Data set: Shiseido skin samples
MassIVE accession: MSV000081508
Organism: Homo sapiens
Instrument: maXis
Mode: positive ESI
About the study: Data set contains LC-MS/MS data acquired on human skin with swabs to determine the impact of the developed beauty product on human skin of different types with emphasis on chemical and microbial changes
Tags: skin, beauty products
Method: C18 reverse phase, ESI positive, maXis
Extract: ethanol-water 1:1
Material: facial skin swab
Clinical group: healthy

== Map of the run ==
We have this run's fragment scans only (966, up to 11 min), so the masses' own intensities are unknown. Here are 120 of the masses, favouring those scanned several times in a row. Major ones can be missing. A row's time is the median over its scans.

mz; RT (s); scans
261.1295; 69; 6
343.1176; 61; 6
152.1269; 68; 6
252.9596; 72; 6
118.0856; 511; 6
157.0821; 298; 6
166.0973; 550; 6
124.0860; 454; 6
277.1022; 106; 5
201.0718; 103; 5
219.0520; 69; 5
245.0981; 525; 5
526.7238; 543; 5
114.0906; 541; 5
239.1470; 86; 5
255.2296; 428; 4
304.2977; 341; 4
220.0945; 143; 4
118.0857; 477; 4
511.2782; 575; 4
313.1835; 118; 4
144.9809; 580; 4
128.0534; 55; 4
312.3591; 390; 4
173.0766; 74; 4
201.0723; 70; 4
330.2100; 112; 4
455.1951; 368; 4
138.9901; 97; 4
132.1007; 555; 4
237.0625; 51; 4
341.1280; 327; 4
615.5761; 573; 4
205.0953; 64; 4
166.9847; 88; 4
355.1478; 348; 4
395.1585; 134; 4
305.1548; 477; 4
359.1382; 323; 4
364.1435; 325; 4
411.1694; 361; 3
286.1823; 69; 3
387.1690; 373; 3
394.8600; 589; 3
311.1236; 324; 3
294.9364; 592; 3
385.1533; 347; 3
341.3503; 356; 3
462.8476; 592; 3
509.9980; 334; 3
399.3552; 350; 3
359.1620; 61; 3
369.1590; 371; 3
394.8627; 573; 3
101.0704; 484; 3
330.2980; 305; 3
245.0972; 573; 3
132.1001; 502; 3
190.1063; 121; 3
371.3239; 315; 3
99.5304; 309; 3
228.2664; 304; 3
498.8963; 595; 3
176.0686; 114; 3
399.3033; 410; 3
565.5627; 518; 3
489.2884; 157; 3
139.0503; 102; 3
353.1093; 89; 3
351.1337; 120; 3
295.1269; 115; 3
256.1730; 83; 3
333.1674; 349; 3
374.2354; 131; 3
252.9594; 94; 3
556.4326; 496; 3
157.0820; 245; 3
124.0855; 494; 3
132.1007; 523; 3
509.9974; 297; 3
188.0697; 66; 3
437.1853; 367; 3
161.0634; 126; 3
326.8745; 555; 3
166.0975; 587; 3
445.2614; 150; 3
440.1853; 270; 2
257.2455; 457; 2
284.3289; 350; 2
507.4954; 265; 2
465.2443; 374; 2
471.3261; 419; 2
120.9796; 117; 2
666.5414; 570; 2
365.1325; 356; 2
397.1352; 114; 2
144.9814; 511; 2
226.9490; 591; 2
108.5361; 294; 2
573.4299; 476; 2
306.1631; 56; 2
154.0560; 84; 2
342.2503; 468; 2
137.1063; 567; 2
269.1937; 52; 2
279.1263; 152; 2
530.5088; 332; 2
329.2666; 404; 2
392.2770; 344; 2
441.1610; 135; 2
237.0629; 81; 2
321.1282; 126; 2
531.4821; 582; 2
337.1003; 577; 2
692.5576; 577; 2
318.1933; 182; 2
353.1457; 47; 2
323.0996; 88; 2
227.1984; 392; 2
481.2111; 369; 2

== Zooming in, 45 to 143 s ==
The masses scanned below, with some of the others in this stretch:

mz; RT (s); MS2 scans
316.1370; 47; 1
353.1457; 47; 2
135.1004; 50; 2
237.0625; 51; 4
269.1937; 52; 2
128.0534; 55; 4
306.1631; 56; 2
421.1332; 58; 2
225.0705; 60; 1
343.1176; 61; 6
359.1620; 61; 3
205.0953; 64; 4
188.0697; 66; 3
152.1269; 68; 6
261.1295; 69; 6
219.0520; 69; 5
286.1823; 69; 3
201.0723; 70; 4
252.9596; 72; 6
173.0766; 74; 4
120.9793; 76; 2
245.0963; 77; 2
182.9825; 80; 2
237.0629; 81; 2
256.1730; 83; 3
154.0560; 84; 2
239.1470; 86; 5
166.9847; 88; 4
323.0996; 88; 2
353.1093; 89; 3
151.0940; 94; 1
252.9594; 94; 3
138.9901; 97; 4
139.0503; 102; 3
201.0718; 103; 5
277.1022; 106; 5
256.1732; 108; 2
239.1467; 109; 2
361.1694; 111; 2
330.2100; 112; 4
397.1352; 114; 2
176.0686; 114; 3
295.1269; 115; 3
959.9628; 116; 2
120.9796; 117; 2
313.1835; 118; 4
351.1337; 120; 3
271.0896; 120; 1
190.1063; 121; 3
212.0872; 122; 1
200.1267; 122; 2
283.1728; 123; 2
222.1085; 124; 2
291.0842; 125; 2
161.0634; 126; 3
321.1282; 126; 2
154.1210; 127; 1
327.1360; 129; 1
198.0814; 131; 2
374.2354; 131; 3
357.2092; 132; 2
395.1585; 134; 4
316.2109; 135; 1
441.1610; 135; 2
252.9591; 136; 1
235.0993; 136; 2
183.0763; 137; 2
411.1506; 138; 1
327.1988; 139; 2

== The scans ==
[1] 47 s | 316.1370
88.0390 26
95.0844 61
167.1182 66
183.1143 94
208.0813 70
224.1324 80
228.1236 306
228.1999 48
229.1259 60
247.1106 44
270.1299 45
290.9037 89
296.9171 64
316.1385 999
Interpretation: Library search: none. No confident formula. Losses from the precursor: CH2O2 to 270.1299. Small ions: 88.0390 C3H6NO2+.

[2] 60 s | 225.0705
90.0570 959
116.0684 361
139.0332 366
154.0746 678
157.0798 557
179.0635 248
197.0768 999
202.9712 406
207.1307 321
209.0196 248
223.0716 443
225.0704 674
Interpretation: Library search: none. No confident formula. Losses from the precursor: CO to 197.0768, CH2O2 to 179.0635.

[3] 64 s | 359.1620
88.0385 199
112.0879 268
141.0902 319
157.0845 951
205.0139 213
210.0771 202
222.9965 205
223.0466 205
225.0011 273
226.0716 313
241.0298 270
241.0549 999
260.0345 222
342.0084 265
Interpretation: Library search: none. Ranked ion formulas (unconfirmed): C19H23N2O5+, score 0.09. Small ions: 88.0385 C3H6NO2+.

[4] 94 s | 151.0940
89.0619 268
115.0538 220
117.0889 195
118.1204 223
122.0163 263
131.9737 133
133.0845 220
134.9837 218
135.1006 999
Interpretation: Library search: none. No confident formula. Losses from the precursor: H2O to 133.0845. Small ions: 135.1006 C6H15O3+.

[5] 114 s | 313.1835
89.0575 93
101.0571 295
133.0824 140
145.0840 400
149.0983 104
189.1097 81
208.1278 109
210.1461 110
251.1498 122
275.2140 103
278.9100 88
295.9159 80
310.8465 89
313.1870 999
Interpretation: Ion formula probably C13H29O8+. A better scan would help confirm this.

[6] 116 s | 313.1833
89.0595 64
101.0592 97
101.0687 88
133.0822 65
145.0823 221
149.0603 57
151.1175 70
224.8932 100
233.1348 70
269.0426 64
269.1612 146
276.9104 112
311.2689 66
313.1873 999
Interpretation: Ion formula probably C13H29O8+. A better scan would help confirm this.

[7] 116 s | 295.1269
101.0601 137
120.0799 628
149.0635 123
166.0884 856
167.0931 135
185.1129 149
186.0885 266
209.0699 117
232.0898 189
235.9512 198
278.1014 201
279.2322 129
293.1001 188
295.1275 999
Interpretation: [M+H]+ of C14H18N2O5, probably Glutamylphenylalanine, NC(CCC(=O)NC(Cc1ccccc1)C(=O)O)C(=O)O. (p = 0.71). Likely class: Carboxylic acids and derivatives.
Candidates for C14H18N2O5 [M+H]+, with the chance of each:
- 0.71 Glutamylphenylalanine, NC(CCC(=O)NC(Cc1ccccc1)C(=O)O)C(=O)O
- 0.29 not listed
Annotated peaks:
- 101.0601 C5H9O2+
- 120.0799 C8H10N+ phenylalanine immonium
- 166.0884 C9H12NO2+ from *NC(Cc1ccccc1)C(=O)O
- 209.0699 C13H9N2O+
- 278.1014 C14H16NO5+ (loss of NH3)
- 295.1275 C14H19N2O5+ precursor

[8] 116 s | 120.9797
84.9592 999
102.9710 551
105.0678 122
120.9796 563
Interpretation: Likely inorganic or metal-containing ion. A better scan would help confirm this. (p = 0.72)

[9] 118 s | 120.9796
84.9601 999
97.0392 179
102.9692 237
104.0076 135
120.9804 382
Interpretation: Likely inorganic or metal-containing ion. A better scan would help confirm this. (p = 0.73)

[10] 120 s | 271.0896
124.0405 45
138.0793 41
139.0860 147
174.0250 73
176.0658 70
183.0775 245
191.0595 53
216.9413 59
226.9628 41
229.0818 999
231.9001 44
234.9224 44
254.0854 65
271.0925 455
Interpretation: C11H15N2O6+; most likely C11H14N2O6 as [M+H]+. No structure assigned. (p = 0.84).
Annotated peaks:
- 124.0405 C6H6NO2+
- 139.0860 C7H11N2O+
- 183.0775 C8H11N2O3+ (loss of C3H4O3)
- 229.0818 C9H13N2O5+ (loss of C2H2O)
- 271.0925 C11H15N2O6+ precursor

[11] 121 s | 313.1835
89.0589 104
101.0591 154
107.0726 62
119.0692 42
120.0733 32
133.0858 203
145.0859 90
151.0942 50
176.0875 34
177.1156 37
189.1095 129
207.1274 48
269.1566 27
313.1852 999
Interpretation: C13H29O8+; most likely C13H28O8 as [M+H]+. No structure assigned. A better scan would help confirm this. (p = 0.91).
Candidates for C13H28O8 [M+H]+, with the chance of each:
- 0.09 OCCOCCOCCOCC(O)COCCOCCO (in silico)
- 0.05 pentaerythritol ethoxylate (3/4 EO/OH), OCCOCC(COCCO)(COCCO)COCCO
- 0.03 OCCOCCOCCOCCOCC(O)COCCO (in silico)
- 0.83 not listed
Annotated peaks:
- 89.0589 C4H9O2+
- 101.0591 C5H9O2+
- 119.0692 C5H11O3+
- 133.0858 C6H13O3+
- 145.0859 C7H13O3+
- 269.1566 C11H25O7+ (loss of C2H4O)
- 313.1852 C13H29O8+ precursor

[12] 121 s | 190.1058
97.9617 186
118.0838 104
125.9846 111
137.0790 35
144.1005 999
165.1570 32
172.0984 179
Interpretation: Ion formula C8H16NO4+; adduct and structure open. A better scan would help confirm this. (p = 0.97).
Annotated peaks:
- 144.1005 C7H14NO2+ (loss of CH2O2)
- 172.0984 C8H14NO3+ (loss of H2O)

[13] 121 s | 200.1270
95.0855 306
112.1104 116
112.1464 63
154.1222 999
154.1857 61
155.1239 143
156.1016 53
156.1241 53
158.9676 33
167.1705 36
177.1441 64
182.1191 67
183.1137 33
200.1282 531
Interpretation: C10H18NO3+; most likely C10H17NO3 as [M+H]+. No structure assigned. A better scan would help confirm this. (p = 0.79).
Candidates for C10H17NO3 [M+H]+, with the chance of each:
- 0.13 1-acetamido-4-methylcyclohexane-1-carboxylic acid, CC(=O)NC1(C(=O)O)CCC(C)CC1
- 0.87 not listed
Annotated peaks:
- 95.0855 C7H11+
- 112.1104 C7H14N+ (loss of C3H4O3)
- 154.1222 C9H16NO+ (loss of CH2O2)
- 156.1016 C8H14NO2+ (loss of C2H4O)
- 182.1191 C10H16NO2+ (loss of H2O)
- 200.1282 C10H18NO3+ precursor

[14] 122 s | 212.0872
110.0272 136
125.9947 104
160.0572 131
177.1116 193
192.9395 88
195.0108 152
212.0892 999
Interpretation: Ion formula probably C8H15NNaO4+. Another ion of the same compound would help confirm this.

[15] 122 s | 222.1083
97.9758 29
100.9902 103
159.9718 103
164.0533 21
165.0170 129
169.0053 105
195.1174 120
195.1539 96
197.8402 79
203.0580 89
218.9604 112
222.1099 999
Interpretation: Appears at about the same time as scan 13, and together they fit one molecule, C10H17NO3, as [M+H]+ there and [M+Na]+ here. The ion is then C10H17NNaO3+.

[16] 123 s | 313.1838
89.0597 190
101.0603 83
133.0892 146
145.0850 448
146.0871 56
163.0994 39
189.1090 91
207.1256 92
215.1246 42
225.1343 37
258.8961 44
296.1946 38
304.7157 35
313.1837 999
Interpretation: C13H29O8+; most likely C13H28O8 as [M+H]+. No structure assigned. (p = 0.88). Likely class: Glycerolipids. A better scan would help confirm this.
Annotated peaks:
- 89.0597 C4H9O2+
- 101.0603 C5H9O2+
- 145.0850 C7H13O3+
- 225.1343 C9H21O6+ (loss of C4H8O2)
- 313.1837 C13H29O8+ precursor

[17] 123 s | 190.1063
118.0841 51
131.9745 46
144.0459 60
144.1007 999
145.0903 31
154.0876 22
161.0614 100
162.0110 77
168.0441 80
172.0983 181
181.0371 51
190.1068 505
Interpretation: Ion formula C8H16NO4+; adduct and structure open. (p = 0.97). Likely class: Carboxylic acids and derivatives. A better scan would help confirm this.
Annotated peaks:
- 144.1007 C7H14NO2+ (loss of CH2O2)
- 172.0983 C8H14NO3+ (loss of H2O)
- 190.1068 C8H16NO4+ precursor

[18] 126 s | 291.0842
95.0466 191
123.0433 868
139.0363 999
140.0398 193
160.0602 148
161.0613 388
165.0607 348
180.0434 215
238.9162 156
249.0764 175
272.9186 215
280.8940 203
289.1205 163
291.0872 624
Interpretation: Ion formula probably C15H15O6+. Some main peaks are unassigned, so the spectrum may be mixed.

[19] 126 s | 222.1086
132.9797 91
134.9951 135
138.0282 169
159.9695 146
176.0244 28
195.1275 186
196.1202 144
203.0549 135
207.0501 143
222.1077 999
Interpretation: Comes out with scan 13, and together they fit one molecule, C10H17NO3, as [M+H]+ there and [M+Na]+ here. The ion is then C10H17NNaO3+.

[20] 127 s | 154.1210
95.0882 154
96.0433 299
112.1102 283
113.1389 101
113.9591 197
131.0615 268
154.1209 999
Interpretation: Ion formula probably C9H16NO+. May be an in-source fragment.

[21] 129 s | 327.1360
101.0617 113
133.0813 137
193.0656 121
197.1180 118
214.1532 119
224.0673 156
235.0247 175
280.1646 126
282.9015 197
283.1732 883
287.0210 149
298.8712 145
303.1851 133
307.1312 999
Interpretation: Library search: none. No confident formula. Losses from the precursor: HF to 307.1312. Small ions: 101.0617 C5H9O2+.

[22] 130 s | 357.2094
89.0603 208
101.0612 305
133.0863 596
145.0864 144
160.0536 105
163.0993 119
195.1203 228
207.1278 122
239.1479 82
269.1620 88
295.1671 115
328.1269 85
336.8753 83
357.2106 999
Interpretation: C15H33O9+; most likely C15H32O9 as [M+H]+. No structure assigned. A better scan would help confirm this. (p = 0.73).
Candidates for C15H32O9 [M+H]+, with the chance of each:
- 0.16 OCCOCCOCC(COCCOCCO)OCCOCCO
- 0.12 1,3-bis[2-[2-(2-hydroxyethoxy)ethoxy]ethoxy]propan-2-ol, OCCOCCOCCOCC(O)COCCOCCOCCO
- 0.07 OCCOCCOCC(COCCO)(COCCO)COCCO
- 0.03 OCCOCCOCCOCCOCCOCCOCC(O)CO
- 0.03 COC(O)COCCOCCOCCOCCOCCOCCO
- 0.59 not listed
Annotated peaks:
- 89.0603 C4H9O2+
- 101.0612 C5H9O2+
- 133.0863 C6H13O3+
- 145.0864 C7H13O3+
- 239.1479 C10H23O6+
- 269.1620 C11H25O7+ (loss of C4H8O2)
- 357.2106 C15H33O9+ precursor

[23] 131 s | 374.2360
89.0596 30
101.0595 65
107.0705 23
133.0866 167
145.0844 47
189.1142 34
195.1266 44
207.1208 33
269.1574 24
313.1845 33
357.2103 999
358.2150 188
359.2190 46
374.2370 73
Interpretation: Elutes with scan 22, and together they fit one molecule, C15H32O9, as [M+H]+ there and [M+NH4]+ here. That would make the ion C15H36NO9+.
Candidates for C15H32O9 [M+NH4]+, with the chance of each:
- 0.05 OCCOCCOCCOCCOCC(O)COCCOCCO (in silico)
- 0.05 1,3-bis[2-[2-(2-hydroxyethoxy)ethoxy]ethoxy]propan-2-ol, OCCOCCOCCOCC(O)COCCOCCOCCO
- 0.03 OCCOCCOCCOCCOCCOCC(O)COCCO (in silico)
- 0.87 not listed
Annotated peaks:
- 101.0595 C5H9O2+
- 133.0866 C6H13O3+
- 145.0844 C7H13O3+
- 357.2103 C15H33O9+ (loss of NH3)
- 374.2370 C15H36NO9+ precursor

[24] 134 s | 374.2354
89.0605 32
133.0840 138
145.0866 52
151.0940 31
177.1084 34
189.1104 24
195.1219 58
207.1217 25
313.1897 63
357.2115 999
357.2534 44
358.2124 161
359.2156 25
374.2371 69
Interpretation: Elutes with scan 22, and the two masses fit one molecule, C15H32O9, as [M+H]+ there and [M+NH4]+ here. The ion is then C15H36NO9+.
Candidates for C15H32O9 [M+NH4]+, with the chance of each:
- 0.05 OCCOCCOCCOCCOCC(O)COCCOCCO (in silico)
- 0.05 1,3-bis[2-[2-(2-hydroxyethoxy)ethoxy]ethoxy]propan-2-ol, OCCOCCOCCOCC(O)COCCOCCOCCO
- 0.03 OCCOCCOCCOCCOCCOCC(O)COCCO (in silico)
- 0.87 not listed
Annotated peaks:
- 145.0866 C7H13O3+
- 195.1219 C8H19O5+
- 313.1897 C13H29O8+ (loss of C2H7NO)
- 357.2115 C15H33O9+ (loss of NH3)
- 374.2371 C15H36NO9+ precursor

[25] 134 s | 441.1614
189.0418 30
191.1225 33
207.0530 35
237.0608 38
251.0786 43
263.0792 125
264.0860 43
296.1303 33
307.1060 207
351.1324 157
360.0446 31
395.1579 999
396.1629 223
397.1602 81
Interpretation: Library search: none. Ranked ion formulas (unconfirmed): C18H25N4O9+, score 0.12; C22H25N4O4S+, score 0.11. Losses from the precursor: CH2O2 to 395.1579.

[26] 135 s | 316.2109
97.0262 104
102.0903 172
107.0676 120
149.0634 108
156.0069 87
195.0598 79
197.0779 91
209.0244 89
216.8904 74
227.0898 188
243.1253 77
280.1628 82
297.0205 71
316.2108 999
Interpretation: Ion formula probably C16H30NO5+. A better scan would help confirm this.

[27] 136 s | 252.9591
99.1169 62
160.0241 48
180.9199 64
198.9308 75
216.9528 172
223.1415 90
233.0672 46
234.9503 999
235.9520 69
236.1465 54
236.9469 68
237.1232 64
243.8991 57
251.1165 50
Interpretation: Likely inorganic or metal-containing ion. (p = 0.80)

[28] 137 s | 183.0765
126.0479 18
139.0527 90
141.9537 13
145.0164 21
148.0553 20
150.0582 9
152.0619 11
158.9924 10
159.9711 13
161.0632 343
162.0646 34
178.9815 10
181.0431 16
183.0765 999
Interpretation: Likely inorganic or metal-containing ion. A better scan would help confirm this. (p = 0.64)

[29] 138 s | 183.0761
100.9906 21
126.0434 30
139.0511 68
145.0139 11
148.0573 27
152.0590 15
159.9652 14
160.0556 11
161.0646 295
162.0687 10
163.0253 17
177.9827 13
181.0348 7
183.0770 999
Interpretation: Likely inorganic or metal-containing ion. A better scan would help confirm this. (p = 0.60)

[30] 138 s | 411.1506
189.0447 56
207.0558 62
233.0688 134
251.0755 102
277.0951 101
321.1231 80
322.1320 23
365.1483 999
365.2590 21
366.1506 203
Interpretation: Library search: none. Ranked ion formulas (unconfirmed): C17H23N4O8+, score 0.15. Losses from the precursor: CH2O2 to 365.1483.

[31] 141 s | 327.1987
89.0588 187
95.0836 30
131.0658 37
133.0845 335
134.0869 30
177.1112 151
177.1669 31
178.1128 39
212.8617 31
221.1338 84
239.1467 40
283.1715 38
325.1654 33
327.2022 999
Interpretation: [M+H]+ of C14H30O8, probably heptaethylene glycol, OCCOCCOCCOCCOCCOCCOCCO. (p = 0.89). Likely class: Organooxygen compounds.
Candidates for C14H30O8 [M+H]+, with the chance of each:
- 0.89 heptaethylene glycol, OCCOCCOCCOCCOCCOCCOCCO
- 0.11 not listed
Annotated peaks:
- 89.0588 C4H9O2+ from *CCOCCO
- 133.0845 C6H13O3+ from *CCOCCOCCO
- 177.1112 C8H17O4+ from *CCOCCOCCOCCO
- 239.1467 C10H23O6+ from *OCCOCCOCCOCCOCCO
- 327.2022 C14H31O8+ precursor

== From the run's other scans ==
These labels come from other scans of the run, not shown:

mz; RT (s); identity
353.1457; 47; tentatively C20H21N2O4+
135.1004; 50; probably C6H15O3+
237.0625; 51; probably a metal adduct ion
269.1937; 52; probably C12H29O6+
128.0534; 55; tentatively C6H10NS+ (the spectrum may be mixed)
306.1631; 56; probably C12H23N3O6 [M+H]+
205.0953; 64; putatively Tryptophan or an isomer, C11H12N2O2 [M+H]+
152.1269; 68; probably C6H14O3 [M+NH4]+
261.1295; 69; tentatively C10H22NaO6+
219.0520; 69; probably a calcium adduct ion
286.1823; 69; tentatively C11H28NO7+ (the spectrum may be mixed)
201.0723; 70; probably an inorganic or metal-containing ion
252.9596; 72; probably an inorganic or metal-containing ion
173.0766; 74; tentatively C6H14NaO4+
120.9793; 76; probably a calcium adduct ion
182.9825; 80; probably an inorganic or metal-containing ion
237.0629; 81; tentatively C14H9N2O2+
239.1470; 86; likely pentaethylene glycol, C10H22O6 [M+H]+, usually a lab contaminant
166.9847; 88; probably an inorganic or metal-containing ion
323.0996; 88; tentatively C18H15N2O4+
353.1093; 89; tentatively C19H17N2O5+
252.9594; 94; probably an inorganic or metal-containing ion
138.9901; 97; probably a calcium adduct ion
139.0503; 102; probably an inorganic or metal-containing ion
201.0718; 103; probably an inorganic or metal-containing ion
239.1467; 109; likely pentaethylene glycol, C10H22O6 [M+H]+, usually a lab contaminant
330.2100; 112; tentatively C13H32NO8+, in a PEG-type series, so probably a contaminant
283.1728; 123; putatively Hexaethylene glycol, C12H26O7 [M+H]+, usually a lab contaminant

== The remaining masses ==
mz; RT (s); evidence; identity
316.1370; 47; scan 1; unlabelled
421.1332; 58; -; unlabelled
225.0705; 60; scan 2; unlabelled
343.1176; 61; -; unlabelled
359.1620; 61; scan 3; unlabelled
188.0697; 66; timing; probably [M+H-NH3]+ of the molecule that gives 205.0953 (putatively Tryptophan or an isomer)
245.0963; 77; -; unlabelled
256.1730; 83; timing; probably [M+NH4]+ of the molecule that gives 239.1470 (likely pentaethylene glycol), usually a lab contaminant
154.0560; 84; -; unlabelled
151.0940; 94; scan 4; unlabelled
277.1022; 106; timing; probably [M+K]+ of the molecule that gives 239.1467 (likely pentaethylene glycol), usually a lab contaminant
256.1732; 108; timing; probably [M+NH4]+ of the molecule that gives 239.1467 (likely pentaethylene glycol), usually a lab contaminant
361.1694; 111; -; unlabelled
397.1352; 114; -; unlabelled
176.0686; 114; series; probably a PEG-type polymer or detergent, in a series with steps of C2H4O
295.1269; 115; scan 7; likely Glutamylphenylalanine, C14H18N2O5 [M+H]+
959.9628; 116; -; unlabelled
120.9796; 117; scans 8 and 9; probably an inorganic or metal-containing ion
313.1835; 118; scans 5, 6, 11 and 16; probably C13H28O8 [M+H]+, in a PEG-type series, so probably a contaminant
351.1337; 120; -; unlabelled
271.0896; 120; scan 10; probably C11H14N2O6 [M+H]+
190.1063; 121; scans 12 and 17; probably C8H16NO4+
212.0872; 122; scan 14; tentatively C8H15NNaO4+
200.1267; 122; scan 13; probably C10H17NO3 [M+H]+
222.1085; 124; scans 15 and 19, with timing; probably [M+Na]+ of the molecule that gives 200.1267 (C10H17NO3)
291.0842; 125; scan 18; tentatively C15H15O6+ (the spectrum may be mixed)
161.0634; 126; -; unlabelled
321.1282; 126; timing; probably [M+K]+ of the molecule that gives 283.1728 (putatively Hexaethylene glycol), usually a lab contaminant
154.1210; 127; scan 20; tentatively C9H16NO+
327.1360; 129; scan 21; unlabelled
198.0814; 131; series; probably a PEG-type polymer or detergent, in a series with steps of C2H4O
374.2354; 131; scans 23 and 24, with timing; probably [M+NH4]+ of the molecule that gives 357.2092 (C15H32O9), in a PEG-type series, so probably a contaminant
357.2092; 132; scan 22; probably C15H32O9 [M+H]+, in a PEG-type series, so probably a contaminant
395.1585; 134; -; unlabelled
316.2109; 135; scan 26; tentatively C16H30NO5+
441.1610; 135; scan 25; unlabelled
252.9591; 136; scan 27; probably an inorganic or metal-containing ion
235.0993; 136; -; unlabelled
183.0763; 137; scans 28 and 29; probably an inorganic or metal-containing ion
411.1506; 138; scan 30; unlabelled
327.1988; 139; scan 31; likely heptaethylene glycol, C14H30O8 [M+H]+, usually a lab contaminant

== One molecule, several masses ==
- At 64 s, 2 masses probably come from one molecule, putatively Tryptophan or an isomer (C11H12N2O2): 205.0953 [M+H]+ and 188.0697 [M+H-NH3]+.
- At 86 s, 2 masses probably come from one molecule, likely pentaethylene glycol (C10H22O6), usually a lab contaminant: 239.1470 [M+H]+ and 256.1730 [M+NH4]+.
- At 109 s, 3 masses probably come from one molecule, likely pentaethylene glycol (C10H22O6), usually a lab contaminant: 239.1467 [M+H]+, 256.1732 [M+NH4]+ and 277.1022 [M+K]+.
- At 122 s, 2 masses probably come from one molecule, C10H17NO3: 200.1267 [M+H]+ and 222.1085 [M+Na]+.
- At 123 s, 2 masses probably come from one molecule, putatively Hexaethylene glycol (C12H26O7), usually a lab contaminant: 283.1728 [M+H]+ and 321.1282 [M+K]+.
- At 132 s, 2 masses probably come from one molecule, C15H32O9, in a PEG-type series, so probably a contaminant: 357.2092 [M+H]+ and 374.2354 [M+NH4]+.